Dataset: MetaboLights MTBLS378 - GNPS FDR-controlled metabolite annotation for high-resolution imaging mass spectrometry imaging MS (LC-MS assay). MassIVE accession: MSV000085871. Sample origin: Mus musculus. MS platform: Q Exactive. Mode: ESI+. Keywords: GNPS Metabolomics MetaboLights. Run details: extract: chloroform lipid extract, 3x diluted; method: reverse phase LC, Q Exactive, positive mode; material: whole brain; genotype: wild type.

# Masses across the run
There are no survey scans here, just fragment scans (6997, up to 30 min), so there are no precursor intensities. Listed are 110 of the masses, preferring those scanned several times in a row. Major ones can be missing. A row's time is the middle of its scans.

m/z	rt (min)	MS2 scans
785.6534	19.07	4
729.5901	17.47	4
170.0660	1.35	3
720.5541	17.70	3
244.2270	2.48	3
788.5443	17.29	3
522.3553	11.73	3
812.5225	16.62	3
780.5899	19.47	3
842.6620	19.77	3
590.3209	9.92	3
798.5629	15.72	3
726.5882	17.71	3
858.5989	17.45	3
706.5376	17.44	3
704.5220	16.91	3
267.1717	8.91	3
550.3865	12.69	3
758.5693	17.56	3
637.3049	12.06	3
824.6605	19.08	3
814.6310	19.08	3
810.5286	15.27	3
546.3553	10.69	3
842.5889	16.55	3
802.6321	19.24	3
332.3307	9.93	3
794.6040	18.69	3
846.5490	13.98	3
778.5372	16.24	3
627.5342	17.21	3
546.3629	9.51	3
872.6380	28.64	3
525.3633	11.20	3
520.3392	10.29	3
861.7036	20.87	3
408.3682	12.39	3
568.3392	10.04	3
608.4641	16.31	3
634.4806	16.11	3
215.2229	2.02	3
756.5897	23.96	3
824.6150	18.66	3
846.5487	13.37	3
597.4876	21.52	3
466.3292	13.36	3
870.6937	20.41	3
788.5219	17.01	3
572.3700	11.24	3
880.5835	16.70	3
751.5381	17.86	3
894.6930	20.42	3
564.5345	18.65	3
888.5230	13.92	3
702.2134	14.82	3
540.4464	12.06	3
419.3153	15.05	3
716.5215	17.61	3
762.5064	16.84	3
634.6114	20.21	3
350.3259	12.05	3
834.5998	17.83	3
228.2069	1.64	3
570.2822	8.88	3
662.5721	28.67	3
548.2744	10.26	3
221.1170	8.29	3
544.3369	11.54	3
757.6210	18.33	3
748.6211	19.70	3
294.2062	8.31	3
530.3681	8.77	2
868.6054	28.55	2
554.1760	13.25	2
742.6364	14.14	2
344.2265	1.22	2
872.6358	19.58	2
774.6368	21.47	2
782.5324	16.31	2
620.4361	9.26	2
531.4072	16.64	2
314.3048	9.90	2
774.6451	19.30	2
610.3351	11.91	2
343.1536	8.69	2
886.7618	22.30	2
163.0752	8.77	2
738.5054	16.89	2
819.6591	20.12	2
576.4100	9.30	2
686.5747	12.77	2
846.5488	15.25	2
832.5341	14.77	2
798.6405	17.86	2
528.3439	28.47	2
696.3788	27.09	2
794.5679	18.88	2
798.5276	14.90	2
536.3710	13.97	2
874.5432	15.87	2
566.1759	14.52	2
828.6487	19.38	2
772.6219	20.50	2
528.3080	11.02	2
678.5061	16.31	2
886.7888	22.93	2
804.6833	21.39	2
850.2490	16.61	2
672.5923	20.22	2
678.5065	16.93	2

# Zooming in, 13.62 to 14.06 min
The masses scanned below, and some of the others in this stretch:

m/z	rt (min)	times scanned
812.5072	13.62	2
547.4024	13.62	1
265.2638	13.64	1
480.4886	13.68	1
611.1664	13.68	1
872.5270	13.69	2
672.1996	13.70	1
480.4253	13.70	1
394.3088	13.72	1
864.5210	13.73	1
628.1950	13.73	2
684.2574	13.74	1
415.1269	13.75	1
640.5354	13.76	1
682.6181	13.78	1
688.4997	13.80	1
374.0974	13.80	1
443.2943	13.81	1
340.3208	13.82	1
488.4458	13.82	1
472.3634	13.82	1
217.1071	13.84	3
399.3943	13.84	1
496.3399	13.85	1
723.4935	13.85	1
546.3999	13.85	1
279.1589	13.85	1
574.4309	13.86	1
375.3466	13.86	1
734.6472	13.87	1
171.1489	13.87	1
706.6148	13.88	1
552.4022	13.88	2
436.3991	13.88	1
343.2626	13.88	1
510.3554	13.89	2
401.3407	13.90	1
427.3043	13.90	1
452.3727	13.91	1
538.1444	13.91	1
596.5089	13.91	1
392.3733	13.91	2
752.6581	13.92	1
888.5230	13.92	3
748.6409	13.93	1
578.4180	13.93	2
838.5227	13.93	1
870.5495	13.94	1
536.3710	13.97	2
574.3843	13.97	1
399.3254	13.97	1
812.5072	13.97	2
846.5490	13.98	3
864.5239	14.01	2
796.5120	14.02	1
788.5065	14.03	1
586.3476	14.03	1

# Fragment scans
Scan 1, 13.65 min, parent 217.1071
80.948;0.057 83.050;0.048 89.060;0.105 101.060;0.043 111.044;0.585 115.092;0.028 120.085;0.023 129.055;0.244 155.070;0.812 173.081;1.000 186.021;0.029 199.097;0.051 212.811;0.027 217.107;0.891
The ion is C10H17O5+.
Peaks:
- 217.107: precursor
- 199.097: C10H15O4+
- 173.081: C8H13O4+
- 155.070: C8H11O3+
- 129.055: C6H9O3+
- 111.044: C6H7O2+
- 101.060: C5H9O2+
- 89.060: C4H9O2+
- 83.050: C5H7O+

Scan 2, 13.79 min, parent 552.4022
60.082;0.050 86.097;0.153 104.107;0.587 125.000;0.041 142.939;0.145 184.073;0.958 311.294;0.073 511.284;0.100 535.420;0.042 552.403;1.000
Level 3: LPC 20:0 | C28H58NO7P | [M+H]+. The spectrum gives chain length, not branching or attachment site.
Peaks:
- 552.403: precursor
- 125.000: C2H6O4P+
- 104.107: C5H14NO+
- 86.097: C5H12N+
- 60.082: C3H10N+

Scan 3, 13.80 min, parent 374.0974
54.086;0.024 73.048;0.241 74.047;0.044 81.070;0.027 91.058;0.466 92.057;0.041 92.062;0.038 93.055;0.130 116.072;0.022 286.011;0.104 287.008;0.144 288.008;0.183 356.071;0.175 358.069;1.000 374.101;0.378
Candidate ion formulas, none certain: C15H18F2N3O4S+, score 0.75. Top candidate: [M+H]+ of C15H17F2N3O4S. If C15H18F2N3O4S+: fragment formulas: 358.069 C14H14F2N3O4S+, 286.011 C10H6F2N3O3S+, 93.055 C3H9O3+, 91.058 C4H11S+.

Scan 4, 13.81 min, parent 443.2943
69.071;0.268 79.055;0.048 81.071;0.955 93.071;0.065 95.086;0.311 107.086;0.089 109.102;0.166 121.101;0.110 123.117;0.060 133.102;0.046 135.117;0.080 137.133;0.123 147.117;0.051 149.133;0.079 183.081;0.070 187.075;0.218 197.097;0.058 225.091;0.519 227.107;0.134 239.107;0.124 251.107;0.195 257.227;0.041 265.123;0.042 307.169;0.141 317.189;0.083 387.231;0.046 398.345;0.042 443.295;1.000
The ion is C31H39O2+.
Peaks:
- 443.295: precursor
- 265.123: C18H17O2+
- 257.227: C19H29+
- 251.107: C17H15O2+
- 227.107: C15H15O2+
- 225.091: C15H13O2+
- 197.097: C14H13O+
- 187.075: C12H11O2+
- 183.081: C13H11O+
- 149.133: C11H17+
- 147.117: C11H15+
- 137.133: C10H17+
- 135.117: C10H15+
- 133.102: C10H13+
- 123.117: C9H15+
- 121.101: C9H13+
- 109.102: C8H13+
- 107.086: C8H11+
- 95.086: C7H11+
- 93.071: C7H9+
- 81.071: C6H9+
- 79.055: C6H7+
- 69.071: C5H9+

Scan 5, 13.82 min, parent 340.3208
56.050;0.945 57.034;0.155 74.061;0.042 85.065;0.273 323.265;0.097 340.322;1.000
C21H42NO2+; most likely C21H41NO2 as [M+H]+. No structure assigned.
Chance of each structure for C21H41NO2 [M+H]+:
- N-(4-oxopentyl)hexadecanamide, CCCCCCCCCCCCCCCC(=O)NCCCC(C)=O: 0.43
- something else: 0.57
Peaks:
- 340.322: precursor
- 85.065: C5H9O+
- 74.061: C3H8NO+
- 57.034: C3H5O+
- 56.050: C3H6N+

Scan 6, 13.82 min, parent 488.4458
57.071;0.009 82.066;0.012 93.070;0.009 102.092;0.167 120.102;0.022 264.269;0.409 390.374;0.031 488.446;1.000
[M+H-H2O]+ of Cer 18:1;O2/14:2, C32H59NO3 (rule-based lipid annotation). Double-bond positions are not determined.
Peaks:
- 488.446: precursor
- 390.374: C26H48NO+
- 264.269: C18H34N+
- 120.102: C5H14NO2+
- 102.092: C5H12NO+

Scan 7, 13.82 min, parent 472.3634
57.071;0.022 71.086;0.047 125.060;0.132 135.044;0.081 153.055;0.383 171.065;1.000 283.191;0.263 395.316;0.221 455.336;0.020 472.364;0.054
C26H50NO6+; most likely C26H46O6 as [M+NH4]+. No structure assigned.
Peaks:
- 472.364: precursor
- 395.316: C24H43O4+
- 283.191: C16H27O4+
- 171.065: C8H11O4+
- 153.055: C8H9O3+
- 135.044: C8H7O2+
- 125.060: C7H9O2+
- 71.086: C5H11+

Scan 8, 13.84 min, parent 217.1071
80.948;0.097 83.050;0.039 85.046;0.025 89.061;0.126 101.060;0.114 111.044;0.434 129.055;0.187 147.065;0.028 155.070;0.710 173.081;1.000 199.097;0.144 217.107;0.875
Tentatively Lactone G (AA-DEG), O=C1CCCCC(=O)OCCOCCO1 (C10H16O5, [M+H]+). A better scan would help confirm this.
Chance of each structure for C10H16O5 [M+H]+:
- Lactone G (AA-DEG), O=C1CCCCC(=O)OCCOCCO1: 0.58
- something else: 0.42
Peaks:
- 217.107: precursor
- 199.097: C10H15O4+
- 173.081: C8H13O4+
- 155.070: C8H11O3+
- 129.055: C6H9O3+
- 111.044: C6H7O2+
- 101.060: C5H9O2+
- 89.061: C4H9O2+

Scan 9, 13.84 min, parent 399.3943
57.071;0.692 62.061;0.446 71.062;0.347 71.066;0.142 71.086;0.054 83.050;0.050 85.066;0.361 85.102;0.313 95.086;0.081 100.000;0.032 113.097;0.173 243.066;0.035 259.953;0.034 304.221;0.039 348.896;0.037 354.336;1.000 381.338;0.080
Tentative composition C24H51N2O2+.
Peaks:
- 113.097: C7H13O+
- 95.086: C7H11+
- 85.102: C6H13+
- 85.066: C5H9O+
- 83.050: C5H7O+
- 71.086: C5H11+
- 62.061: C2H8NO+
- 57.071: C4H9+

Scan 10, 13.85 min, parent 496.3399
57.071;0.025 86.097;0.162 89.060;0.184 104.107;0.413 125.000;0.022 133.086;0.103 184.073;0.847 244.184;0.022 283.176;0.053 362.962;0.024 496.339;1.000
Fragments are those of a lysophosphatidylcholine. Mass fits LPC 16:0, C24H50NO7P, as [M+H]+. The spectrum gives chain length, not branching or attachment site.
Peaks:
- 496.339: precursor
- 104.107: C5H14NO+
- 86.097: C5H12N+

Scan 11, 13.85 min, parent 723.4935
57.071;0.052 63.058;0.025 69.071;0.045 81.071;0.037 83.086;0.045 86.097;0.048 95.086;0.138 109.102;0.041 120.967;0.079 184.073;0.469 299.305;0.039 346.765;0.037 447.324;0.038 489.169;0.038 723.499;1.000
Fragments with one fitting formula: 109.102 C8H13+, 95.086 C7H11+, 86.097 C5H12N+, 83.086 C6H11+, 81.071 C6H9+, 69.071 C5H9+, 57.071 C4H9+. Candidate ion formulas, none certain: C43H67N2O7+, score 0.20.

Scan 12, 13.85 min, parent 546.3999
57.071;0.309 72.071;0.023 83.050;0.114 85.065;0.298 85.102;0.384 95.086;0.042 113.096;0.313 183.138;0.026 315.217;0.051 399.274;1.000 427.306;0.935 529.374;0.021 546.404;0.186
C29H56NO8+; most likely C29H52O8 as [M+NH4]+. No structure assigned. A better scan would help confirm this.
Chance of each structure for C29H52O8 [M+NH4]+:
- CCCCCCC(=O)OCC(COC(=O)CCCC)(COC(=O)CCCC)COC(=O)CCCCCC: 0.37
- something else: 0.63
Peaks:
- 546.404: precursor
- 427.306: C24H43O6+
- 399.274: C22H39O6+
- 315.217: C17H31O5+
- 113.096: C7H13O+
- 95.086: C7H11+
- 85.102: C6H13+
- 85.065: C5H9O+
- 83.050: C5H7O+
- 57.071: C4H9+

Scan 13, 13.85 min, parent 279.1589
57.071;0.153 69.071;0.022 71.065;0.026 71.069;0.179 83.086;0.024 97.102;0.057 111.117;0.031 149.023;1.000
C16H23O4+; most likely C16H22O4 as [M+H]+. No structure assigned. Class: Benzene and substituted derivatives.
Peaks:
- 149.023: C8H5O3+
- 97.102: C7H13+
- 57.071: C4H9+

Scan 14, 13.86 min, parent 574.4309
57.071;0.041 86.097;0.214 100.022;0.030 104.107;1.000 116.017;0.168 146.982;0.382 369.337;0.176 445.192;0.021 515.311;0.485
Fragments with one fitting formula: 104.107 C5H14NO+, 86.097 C5H12N+. Possible markers: 104.107 (choline), 86.097 (leucine or isoleucine immonium).

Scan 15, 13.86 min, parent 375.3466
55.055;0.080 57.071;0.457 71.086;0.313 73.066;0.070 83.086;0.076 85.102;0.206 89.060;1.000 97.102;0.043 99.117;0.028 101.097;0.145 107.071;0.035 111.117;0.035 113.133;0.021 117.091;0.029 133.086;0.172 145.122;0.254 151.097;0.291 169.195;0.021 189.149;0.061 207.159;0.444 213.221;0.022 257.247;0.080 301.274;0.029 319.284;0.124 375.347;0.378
[M+H]+ of C22H46O4; a weak lead is 1-[2-[2-(2-butoxyethoxy)ethoxy]ethoxy]dodecane, CCCCCCCCCCCCOCCOCCOCCOCCCC or something close to it. Class: Organooxygen compounds.
Peaks:
- 375.347: precursor
- 207.159: C10H23O4+
- 189.149: C10H21O3+
- 151.097: C6H15O4+
- 145.122: C8H17O2+
- 101.097: C6H13O+
- 97.102: C7H13+
- 85.102: C6H13+
- 83.086: C6H11+
- 73.066: C4H9O+
- 71.086: C5H11+
- 57.071: C4H9+
- 55.055: C4H7+

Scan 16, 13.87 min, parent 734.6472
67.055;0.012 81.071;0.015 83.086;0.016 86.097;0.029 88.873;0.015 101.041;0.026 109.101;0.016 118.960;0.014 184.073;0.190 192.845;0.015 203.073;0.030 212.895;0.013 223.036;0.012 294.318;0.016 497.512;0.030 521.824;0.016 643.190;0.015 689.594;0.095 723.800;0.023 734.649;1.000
Mass differences fit C2H7N to 689.594. Fragments with one fitting formula: 109.101 C8H13+, 86.097 C5H12N+, 83.086 C6H11+, 81.071 C6H9+, 67.055 C5H7+.

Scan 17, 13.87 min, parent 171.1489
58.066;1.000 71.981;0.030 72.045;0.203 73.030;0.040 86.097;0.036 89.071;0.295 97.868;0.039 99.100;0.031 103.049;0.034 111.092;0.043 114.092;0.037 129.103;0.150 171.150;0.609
The ion is C9H19N2O+.
Peaks:
- 171.150: precursor
- 129.103: C6H13N2O+
- 111.092: C6H11N2+
- 89.071: C3H9N2O+
- 72.045: C3H6NO+
- 58.066: C3H8N+

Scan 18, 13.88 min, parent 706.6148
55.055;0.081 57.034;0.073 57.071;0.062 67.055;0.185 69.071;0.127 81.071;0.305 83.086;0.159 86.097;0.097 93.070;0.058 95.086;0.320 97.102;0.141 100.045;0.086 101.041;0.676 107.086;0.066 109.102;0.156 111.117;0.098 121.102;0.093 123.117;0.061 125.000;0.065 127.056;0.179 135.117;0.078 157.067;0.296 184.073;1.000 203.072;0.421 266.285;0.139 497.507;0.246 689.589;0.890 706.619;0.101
Fragments with one fitting formula: 135.117 C10H15+, 123.117 C9H15+, 121.102 C9H13+, 111.117 C8H15+, 109.102 C8H13+, 107.086 C8H11+, 97.102 C7H13+, 95.086 C7H11+, 93.070 C7H9+, 86.097 C5H12N+, 83.086 C6H11+, 81.071 C6H9+, 69.071 C5H9+, 67.055 C5H7+, 57.071 C4H9+, 57.034 C3H5O+.

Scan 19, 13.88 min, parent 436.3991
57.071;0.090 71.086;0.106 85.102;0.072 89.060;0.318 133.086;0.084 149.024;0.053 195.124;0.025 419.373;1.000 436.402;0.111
C24H54NO5+; most likely C24H50O5 as [M+NH4]+. No structure assigned.
Chance of each structure for C24H50O5 [M+NH4]+:
- 2-[2-[2-(2-hexadecoxyethoxy)ethoxy]ethoxy]ethanol, CCCCCCCCCCCCCCCCOCCOCCOCCOCCO: 0.49
- something else: 0.51
Peaks:
- 436.402: precursor
- 419.373: C24H51O5+
- 85.102: C6H13+
- 71.086: C5H11+
- 57.071: C4H9+

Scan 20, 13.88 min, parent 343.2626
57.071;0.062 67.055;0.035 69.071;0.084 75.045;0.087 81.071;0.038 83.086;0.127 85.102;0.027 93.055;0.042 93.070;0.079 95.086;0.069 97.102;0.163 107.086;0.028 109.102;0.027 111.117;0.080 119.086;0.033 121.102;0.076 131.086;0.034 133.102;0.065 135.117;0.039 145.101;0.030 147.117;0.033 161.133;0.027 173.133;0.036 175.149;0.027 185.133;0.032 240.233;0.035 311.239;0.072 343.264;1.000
The ion is C23H35O2+.
Peaks:
- 343.264: precursor
- 311.239: C22H31O+
- 185.133: C14H17+
- 175.149: C13H19+
- 173.133: C13H17+
- 161.133: C12H17+
- 147.117: C11H15+
- 145.101: C11H13+
- 135.117: C10H15+
- 133.102: C10H13+
- 131.086: C10H11+
- 121.102: C9H13+
- 119.086: C9H11+
- 111.117: C8H15+
- 109.102: C8H13+
- 107.086: C8H11+
- 97.102: C7H13+
- 95.086: C7H11+
- 93.070: C7H9+
- 85.102: C6H13+
- 83.086: C6H11+
- 81.071: C6H9+
- 75.045: C3H7O2+
- 69.071: C5H9+
- 67.055: C5H7+
- 57.071: C4H9+

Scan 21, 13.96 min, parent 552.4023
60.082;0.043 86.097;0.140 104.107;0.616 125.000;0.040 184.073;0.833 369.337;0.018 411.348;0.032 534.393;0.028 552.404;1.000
Level 3: LPC 20:0 | C28H58NO7P | [M+H]+. Branching and the place of the chain on the backbone are not determined.
Peaks:
- 552.404: precursor
- 125.000: C2H6O4P+
- 104.107: C5H14NO+
- 86.097: C5H12N+
- 60.082: C3H10N+

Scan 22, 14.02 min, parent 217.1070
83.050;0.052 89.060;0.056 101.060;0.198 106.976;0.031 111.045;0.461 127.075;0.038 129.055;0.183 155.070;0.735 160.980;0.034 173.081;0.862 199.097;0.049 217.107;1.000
Tentatively Lactone G (AA-DEG), O=C1CCCCC(=O)OCCOCCO1 (C10H16O5, [M+H]+).
Chance of each structure for C10H16O5 [M+H]+:
- Lactone G (AA-DEG), O=C1CCCCC(=O)OCCOCCO1: 0.62
- something else: 0.38
Peaks:
- 217.107: precursor
- 199.097: C10H15O4+
- 173.081: C8H13O4+
- 155.070: C8H11O3+
- 129.055: C6H9O3+
- 127.075: C7H11O2+
- 111.045: C6H7O2+
- 101.060: C5H9O2+
- 89.060: C4H9O2+
- 83.050: C5H7O+

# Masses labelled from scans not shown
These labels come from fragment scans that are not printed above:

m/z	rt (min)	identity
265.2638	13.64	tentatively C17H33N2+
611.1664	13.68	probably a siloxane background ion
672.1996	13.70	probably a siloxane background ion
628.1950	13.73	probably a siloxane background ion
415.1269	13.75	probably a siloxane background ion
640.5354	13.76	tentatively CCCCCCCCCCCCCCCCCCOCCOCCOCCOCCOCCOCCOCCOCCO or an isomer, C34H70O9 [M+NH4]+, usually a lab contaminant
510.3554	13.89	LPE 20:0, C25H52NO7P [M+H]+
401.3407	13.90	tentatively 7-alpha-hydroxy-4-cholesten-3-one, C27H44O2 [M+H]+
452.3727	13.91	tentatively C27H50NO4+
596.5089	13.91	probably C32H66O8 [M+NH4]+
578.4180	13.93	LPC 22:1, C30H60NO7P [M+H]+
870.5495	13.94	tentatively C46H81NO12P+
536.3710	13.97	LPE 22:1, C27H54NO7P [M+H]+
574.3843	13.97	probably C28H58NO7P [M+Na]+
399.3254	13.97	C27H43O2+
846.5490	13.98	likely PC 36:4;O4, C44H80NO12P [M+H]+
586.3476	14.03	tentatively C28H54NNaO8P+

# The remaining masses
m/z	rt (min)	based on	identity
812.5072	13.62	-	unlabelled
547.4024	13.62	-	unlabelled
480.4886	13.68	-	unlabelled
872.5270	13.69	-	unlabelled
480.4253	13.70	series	probably an ethoxylated polymer, in a series with steps of C2H4O
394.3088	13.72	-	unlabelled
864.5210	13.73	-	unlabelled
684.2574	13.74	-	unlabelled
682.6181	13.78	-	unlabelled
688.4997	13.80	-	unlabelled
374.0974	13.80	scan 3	unlabelled
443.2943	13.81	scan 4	C31H39O2+
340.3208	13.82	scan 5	probably C21H41NO2 [M+H]+
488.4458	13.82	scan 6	Cer 18:1;O2/14:2, C32H59NO3 [M+H-H2O]+
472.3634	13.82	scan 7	probably C26H46O6 [M+NH4]+
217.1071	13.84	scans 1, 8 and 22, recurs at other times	tentatively Lactone G (AA-DEG), C10H16O5 [M+H]+, usually a lab contaminant (perhaps background, or a peak's tail)
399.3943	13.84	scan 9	tentatively C24H51N2O2+
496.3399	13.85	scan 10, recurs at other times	LPC 16:0, C24H50NO7P [M+H]+ (perhaps background, or a peak's tail)
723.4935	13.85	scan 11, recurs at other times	unlabelled (perhaps background, or a peak's tail)
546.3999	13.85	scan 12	probably C29H52O8 [M+NH4]+
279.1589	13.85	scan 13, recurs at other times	probably C16H22O4 [M+H]+ (perhaps background, or a peak's tail)
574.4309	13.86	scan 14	unlabelled
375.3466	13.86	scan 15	tentatively 1-[2-[2-(2-butoxyethoxy)ethoxy]ethoxy]dodecane or an isomer, C22H46O4 [M+H]+, usually a lab contaminant
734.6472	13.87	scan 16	unlabelled
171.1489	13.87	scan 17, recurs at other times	C9H19N2O+ (perhaps background, or a peak's tail)
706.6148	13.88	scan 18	unlabelled
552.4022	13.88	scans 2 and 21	LPC 20:0, C28H58NO7P [M+H]+
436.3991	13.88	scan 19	probably C24H50O5 [M+NH4]+
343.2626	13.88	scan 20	C23H35O2+
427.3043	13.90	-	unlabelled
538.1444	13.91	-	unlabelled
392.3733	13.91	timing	probably [M+NH4]+ of the molecule that gives 375.3466 (C22H46O4), usually a lab contaminant
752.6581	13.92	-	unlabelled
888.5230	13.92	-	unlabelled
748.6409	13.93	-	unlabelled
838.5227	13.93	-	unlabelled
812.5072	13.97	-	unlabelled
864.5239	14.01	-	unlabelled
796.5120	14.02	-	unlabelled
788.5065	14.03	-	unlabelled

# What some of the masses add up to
- At 13.86 min, 2 masses probably come from one molecule, tentatively 1-[2-[2-(2-butoxyethoxy)ethoxy]ethoxy]dodecane or an isomer (C22H46O4), usually a lab contaminant: 375.3466 [M+H]+ and 392.3733 [M+NH4]+.